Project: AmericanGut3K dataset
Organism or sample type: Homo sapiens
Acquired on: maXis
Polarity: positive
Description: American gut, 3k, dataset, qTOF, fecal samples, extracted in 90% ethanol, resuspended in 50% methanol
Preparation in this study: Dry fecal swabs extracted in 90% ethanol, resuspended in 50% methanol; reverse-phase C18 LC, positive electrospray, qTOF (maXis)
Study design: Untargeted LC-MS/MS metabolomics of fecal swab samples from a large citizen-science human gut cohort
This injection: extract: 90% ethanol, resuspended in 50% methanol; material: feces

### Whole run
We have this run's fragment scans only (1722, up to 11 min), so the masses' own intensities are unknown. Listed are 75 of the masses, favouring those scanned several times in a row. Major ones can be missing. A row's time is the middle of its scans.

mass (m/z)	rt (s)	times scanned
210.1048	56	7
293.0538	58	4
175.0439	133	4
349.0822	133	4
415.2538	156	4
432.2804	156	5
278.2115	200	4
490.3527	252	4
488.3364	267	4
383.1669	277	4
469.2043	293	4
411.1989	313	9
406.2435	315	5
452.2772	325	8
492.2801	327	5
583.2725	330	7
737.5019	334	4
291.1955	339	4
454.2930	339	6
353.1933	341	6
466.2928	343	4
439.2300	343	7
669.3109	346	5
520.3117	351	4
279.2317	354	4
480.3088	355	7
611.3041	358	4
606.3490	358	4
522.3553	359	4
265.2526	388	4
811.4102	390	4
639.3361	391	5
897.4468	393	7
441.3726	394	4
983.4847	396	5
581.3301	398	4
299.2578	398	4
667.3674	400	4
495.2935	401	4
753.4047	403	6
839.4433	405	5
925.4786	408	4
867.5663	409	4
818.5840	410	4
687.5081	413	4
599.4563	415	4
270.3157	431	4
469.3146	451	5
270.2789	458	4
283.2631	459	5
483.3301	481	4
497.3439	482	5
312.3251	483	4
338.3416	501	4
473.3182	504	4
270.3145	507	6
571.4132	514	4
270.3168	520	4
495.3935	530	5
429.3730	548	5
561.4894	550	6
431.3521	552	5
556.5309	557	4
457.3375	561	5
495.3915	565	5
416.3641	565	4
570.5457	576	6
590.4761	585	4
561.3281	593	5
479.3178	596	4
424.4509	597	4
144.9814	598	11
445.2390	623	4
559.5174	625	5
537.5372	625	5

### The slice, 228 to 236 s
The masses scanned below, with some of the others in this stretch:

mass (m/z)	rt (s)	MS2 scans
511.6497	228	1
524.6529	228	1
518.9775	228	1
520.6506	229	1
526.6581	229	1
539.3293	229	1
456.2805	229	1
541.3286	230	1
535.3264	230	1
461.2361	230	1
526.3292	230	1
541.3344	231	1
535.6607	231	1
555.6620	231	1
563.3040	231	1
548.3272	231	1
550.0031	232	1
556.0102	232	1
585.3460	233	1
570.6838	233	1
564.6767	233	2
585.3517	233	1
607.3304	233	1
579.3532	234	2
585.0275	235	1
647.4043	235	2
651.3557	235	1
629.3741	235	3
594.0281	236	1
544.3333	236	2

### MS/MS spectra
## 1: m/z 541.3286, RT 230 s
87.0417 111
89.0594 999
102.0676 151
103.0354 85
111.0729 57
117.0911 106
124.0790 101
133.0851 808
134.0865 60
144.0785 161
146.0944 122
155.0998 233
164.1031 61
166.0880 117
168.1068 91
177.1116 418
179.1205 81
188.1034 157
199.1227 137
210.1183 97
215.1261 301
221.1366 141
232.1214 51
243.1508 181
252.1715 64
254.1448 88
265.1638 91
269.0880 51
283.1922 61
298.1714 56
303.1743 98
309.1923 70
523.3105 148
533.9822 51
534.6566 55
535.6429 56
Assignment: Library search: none. No formula scored well. Small ions: 117.0911 C6H13O2+, 89.0594 C4H9O2+.

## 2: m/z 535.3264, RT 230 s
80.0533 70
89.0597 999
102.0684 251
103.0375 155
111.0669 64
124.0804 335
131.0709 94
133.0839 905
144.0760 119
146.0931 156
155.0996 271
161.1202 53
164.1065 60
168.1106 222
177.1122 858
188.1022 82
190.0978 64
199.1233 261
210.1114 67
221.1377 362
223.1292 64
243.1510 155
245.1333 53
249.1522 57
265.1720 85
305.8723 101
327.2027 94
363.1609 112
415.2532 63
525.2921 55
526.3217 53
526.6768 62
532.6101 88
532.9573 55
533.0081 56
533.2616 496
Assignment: Best ion formula, uncertain: C30H47O8+. A better scan would help confirm this. Much of the strong signal is not assigned to this ion.

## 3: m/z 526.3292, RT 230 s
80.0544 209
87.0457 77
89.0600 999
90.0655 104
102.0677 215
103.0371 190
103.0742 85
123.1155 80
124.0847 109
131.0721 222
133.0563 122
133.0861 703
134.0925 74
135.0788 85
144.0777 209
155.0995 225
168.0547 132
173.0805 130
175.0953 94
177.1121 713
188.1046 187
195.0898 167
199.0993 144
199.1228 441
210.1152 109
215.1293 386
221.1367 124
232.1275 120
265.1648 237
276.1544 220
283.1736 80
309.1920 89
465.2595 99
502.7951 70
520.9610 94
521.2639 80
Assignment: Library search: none. No formula scored well. Small ions: 133.0861 C6H13O3+, 89.0600 C4H9O2+.

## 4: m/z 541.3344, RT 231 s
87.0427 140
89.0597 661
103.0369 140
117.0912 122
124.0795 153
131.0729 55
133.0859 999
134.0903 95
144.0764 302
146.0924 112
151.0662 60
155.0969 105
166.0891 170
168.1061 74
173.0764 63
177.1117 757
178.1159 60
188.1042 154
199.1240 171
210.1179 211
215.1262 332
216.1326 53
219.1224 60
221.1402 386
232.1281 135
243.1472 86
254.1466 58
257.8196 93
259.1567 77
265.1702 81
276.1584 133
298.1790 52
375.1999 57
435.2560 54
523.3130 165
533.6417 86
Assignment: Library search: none. No formula scored well. Small ions: 117.0912 C6H13O2+, 89.0597 C4H9O2+.

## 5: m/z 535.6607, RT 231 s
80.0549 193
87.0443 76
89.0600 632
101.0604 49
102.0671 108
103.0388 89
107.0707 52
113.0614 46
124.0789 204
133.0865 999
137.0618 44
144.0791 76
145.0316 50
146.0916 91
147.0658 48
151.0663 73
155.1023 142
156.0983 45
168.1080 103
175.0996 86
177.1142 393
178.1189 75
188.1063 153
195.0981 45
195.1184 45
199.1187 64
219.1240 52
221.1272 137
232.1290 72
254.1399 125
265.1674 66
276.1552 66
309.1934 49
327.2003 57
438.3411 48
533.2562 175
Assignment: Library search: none. No formula scored well. Small ions: 146.0916 C5H12N3O2+, 133.0865 C6H13O3+, 107.0707 C4H11O3+, 103.0388 C4H7O3+, 89.0600 C4H9O2+, 87.0443 C4H7O2+.

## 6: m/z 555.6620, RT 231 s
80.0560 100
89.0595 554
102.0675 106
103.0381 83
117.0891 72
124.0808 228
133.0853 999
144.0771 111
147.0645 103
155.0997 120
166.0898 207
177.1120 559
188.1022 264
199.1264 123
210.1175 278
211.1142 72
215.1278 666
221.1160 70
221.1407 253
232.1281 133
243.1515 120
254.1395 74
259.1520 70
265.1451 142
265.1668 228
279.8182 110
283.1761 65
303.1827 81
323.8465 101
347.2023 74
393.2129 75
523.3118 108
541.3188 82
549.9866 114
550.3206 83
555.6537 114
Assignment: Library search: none. No formula scored well. Small ions: 103.0381 C4H7O3+, 89.0595 C4H9O2+.

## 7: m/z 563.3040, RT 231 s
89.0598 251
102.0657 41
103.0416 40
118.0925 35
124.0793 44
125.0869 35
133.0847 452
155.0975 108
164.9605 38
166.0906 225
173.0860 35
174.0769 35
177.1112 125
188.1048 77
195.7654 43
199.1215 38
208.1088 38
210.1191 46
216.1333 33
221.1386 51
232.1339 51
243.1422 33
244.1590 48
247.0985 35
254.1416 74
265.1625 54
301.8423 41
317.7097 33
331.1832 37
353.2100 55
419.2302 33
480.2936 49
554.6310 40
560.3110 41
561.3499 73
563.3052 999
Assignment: Best ion formula, uncertain: C27H47O12+. A better scan would help confirm this. Estimated probability 0.79.
Peaks:
- m/z 563.3052 C27H47O12+ (precursor)
- m/z 265.1625 C12H25O6+
- m/z 221.1386 C10H21O5+
- m/z 177.1112 C8H17O4+
- m/z 133.0847 C6H13O3+
- m/z 89.0598 C4H9O2+

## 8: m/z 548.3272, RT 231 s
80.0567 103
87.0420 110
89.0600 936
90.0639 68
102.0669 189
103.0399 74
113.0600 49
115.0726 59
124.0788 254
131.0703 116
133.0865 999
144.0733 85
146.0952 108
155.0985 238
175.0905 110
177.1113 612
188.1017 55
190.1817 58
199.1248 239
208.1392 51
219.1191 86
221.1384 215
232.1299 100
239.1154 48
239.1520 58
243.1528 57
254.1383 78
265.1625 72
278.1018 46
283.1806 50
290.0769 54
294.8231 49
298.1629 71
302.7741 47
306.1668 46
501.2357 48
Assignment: Tentatively O=C(O)CCOCCOCCOCCOCCOCCOCCOCCOCCOCCOCCO (C23H46O13, [M+NH4]+). A better scan would help confirm this. Estimated probability 0.63.
Chance of each structure for C23H46O13 [M+NH4]+:
- O=C(O)CCOCCOCCOCCOCCOCCOCCOCCOCCOCCOCCO: 0.63
- not listed: 0.37
Peaks:
- m/z 298.1629 C15H24NO5+
- m/z 278.1018 C14H16NO5+
- m/z 265.1625 C12H25O6+
- m/z 254.1383 C13H20NO4+
- m/z 221.1384 C10H21O5+
- m/z 177.1113 C8H17O4+
- m/z 133.0865 C6H13O3+
- m/z 131.0703 C6H11O3+
- m/z 113.0600 C6H9O2+
- m/z 89.0600 C4H9O2+

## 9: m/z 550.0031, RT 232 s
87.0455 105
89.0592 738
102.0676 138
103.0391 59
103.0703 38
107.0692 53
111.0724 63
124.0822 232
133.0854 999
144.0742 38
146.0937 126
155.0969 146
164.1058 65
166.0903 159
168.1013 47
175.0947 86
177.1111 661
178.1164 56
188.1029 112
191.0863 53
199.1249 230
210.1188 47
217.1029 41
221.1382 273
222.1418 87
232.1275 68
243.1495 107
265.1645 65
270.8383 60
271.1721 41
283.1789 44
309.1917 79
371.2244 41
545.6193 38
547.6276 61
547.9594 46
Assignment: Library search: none. No formula scored well. Small ions: 107.0692 C4H11O3+, 103.0391 C4H7O3+, 89.0592 C4H9O2+.

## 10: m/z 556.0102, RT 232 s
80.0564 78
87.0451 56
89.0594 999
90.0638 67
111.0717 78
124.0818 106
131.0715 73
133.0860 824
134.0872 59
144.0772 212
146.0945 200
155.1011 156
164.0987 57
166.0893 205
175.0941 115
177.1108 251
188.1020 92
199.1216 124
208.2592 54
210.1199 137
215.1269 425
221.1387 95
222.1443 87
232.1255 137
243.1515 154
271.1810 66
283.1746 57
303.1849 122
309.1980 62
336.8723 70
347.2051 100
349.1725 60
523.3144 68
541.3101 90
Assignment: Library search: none. No formula scored well. Small ions: 133.0860 C6H13O3+, 89.0594 C4H9O2+.

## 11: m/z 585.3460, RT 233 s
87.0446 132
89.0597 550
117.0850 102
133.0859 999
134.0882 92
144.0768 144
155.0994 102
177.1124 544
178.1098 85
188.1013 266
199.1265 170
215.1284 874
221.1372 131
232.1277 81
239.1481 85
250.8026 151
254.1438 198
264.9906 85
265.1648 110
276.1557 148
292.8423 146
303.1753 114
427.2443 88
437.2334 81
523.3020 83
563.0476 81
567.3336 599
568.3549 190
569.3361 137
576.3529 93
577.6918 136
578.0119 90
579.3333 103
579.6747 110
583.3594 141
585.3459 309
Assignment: Ion C27H53O13+, likely [M+H]+ of C27H52O13; structure open. Estimated probability 0.73.
Chance of each structure for C27H52O13 [M+H]+:
- O=C(O)CCCCCCCC(=O)OCCOCCOCCOCCOCCOCCOCCOCCOCCO (in silico): 0.10
- C#CCOCCOCCOCCOCCOCCOCCOCCOCCOCCOCCOCCOCCO: 0.06
- not listed: 0.84
Peaks:
- m/z 585.3459 C27H53O13+ (precursor)
- m/z 567.3336 C27H51O12+ (loss of H2O)
- m/z 303.1753 C22H23O+
- m/z 265.1648 C12H25O6+
- m/z 239.1481 C10H23O6+
- m/z 221.1372 C10H21O5+
- m/z 215.1284 C11H19O4+
- m/z 177.1124 C8H17O4+
- m/z 133.0859 C6H13O3+
- m/z 89.0597 C4H9O2+
- m/z 87.0446 C4H7O2+

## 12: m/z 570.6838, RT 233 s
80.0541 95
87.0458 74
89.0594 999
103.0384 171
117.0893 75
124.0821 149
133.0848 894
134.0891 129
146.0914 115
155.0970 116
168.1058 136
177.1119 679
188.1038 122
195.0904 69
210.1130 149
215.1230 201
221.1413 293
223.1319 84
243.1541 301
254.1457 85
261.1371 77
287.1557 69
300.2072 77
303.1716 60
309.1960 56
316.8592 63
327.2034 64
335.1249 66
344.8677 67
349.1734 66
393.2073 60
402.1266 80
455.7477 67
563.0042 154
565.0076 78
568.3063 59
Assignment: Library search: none. No formula scored well. Small ions: 146.0914 C5H12N3O2+, 103.0384 C4H7O3+, 89.0594 C4H9O2+.

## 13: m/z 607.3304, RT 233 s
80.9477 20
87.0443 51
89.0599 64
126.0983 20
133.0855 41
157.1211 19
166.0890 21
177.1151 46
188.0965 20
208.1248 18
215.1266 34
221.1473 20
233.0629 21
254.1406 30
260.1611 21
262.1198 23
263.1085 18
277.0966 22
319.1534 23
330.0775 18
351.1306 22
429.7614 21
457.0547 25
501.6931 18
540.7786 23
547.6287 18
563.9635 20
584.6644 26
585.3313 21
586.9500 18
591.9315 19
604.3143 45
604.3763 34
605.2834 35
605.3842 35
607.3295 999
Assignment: Appears at about the same time as scan 11, and the two masses fit one molecule, C27H52O13, as [M+H]+ there and [M+Na]+ here. From this scan alone: Best ion formula, uncertain: C29H51O13+. A better scan would help confirm this.

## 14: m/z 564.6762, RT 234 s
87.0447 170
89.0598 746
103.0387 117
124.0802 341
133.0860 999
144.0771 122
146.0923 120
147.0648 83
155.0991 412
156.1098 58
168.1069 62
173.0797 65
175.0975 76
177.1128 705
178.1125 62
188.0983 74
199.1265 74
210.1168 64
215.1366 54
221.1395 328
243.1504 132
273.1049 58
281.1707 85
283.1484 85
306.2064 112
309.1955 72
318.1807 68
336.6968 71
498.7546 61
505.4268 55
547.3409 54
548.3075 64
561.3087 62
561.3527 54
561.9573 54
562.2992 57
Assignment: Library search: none. No formula scored well. Small ions: 133.0860 C6H13O3+, 103.0387 C4H7O3+, 89.0598 C4H9O2+, 87.0447 C4H7O2+.

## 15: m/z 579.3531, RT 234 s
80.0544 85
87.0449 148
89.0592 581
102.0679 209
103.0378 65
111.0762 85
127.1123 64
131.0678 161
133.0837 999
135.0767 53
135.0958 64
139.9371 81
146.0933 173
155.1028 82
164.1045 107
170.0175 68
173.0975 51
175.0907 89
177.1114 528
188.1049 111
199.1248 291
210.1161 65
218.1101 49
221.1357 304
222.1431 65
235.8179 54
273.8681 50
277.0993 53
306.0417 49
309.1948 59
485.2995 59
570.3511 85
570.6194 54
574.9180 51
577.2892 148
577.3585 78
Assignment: Best ion formula, uncertain: C32H51O9+. A better scan would help confirm this.

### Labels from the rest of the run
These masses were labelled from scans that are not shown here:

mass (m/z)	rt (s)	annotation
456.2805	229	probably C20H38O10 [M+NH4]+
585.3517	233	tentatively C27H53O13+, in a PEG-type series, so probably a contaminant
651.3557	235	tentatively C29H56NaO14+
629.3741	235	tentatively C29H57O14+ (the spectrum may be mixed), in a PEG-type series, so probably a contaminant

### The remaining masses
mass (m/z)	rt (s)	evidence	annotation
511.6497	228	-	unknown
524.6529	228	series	likely a PEG-type polymer or detergent, in a series with steps of C2H4O
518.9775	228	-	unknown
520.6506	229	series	likely a PEG-type polymer or detergent, in a series with steps of C2H4O
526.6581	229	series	likely a PEG-type polymer or detergent, in a series with steps of C2H4O
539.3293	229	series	likely a PEG-type polymer or detergent, in a series with steps of C2H4O
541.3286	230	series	likely a PEG-type polymer or detergent, in a series with steps of C2H4O
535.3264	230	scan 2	tentatively C30H47O8+ (the spectrum may be mixed), in a PEG-type series, so probably a contaminant
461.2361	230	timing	probably [M+Na]+ of the molecule that gives 456.2805 (C20H38O10)
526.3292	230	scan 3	unknown
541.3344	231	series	likely a PEG-type polymer or detergent, in a series with steps of C2H4O
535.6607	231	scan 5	unknown
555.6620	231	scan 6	unknown
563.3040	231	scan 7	tentatively C27H47O12+
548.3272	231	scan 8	tentatively O=C(O)CCOCCOCCOCCOCCOCCOCCOCCOCCOCCOCCO, C23H46O13 [M+NH4]+, usually a lab contaminant
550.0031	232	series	likely a PEG-type polymer or detergent, in a series with steps of C2H4O
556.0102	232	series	likely a PEG-type polymer or detergent, in a series with steps of C2H4O
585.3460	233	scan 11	probably C27H52O13 [M+H]+, in a PEG-type series, so probably a contaminant
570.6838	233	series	likely a PEG-type polymer or detergent, in a series with steps of C2H4O
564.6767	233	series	likely a PEG-type polymer or detergent, in a series with steps of C2H4O
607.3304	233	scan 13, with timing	tentatively C29H51O13+, though it may just be [M+Na]+ of the molecule that gives 585.3460 (C27H52O13)
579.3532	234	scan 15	tentatively C32H51O9+, in a PEG-type series, so probably a contaminant
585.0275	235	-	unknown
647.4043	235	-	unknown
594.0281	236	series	likely a PEG-type polymer or detergent, in a series with steps of C2H4O
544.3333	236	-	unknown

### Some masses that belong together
- At 229 s, 2 masses probably come from one molecule, C20H38O10: 456.2805 [M+NH4]+ and 461.2361 [M+Na]+.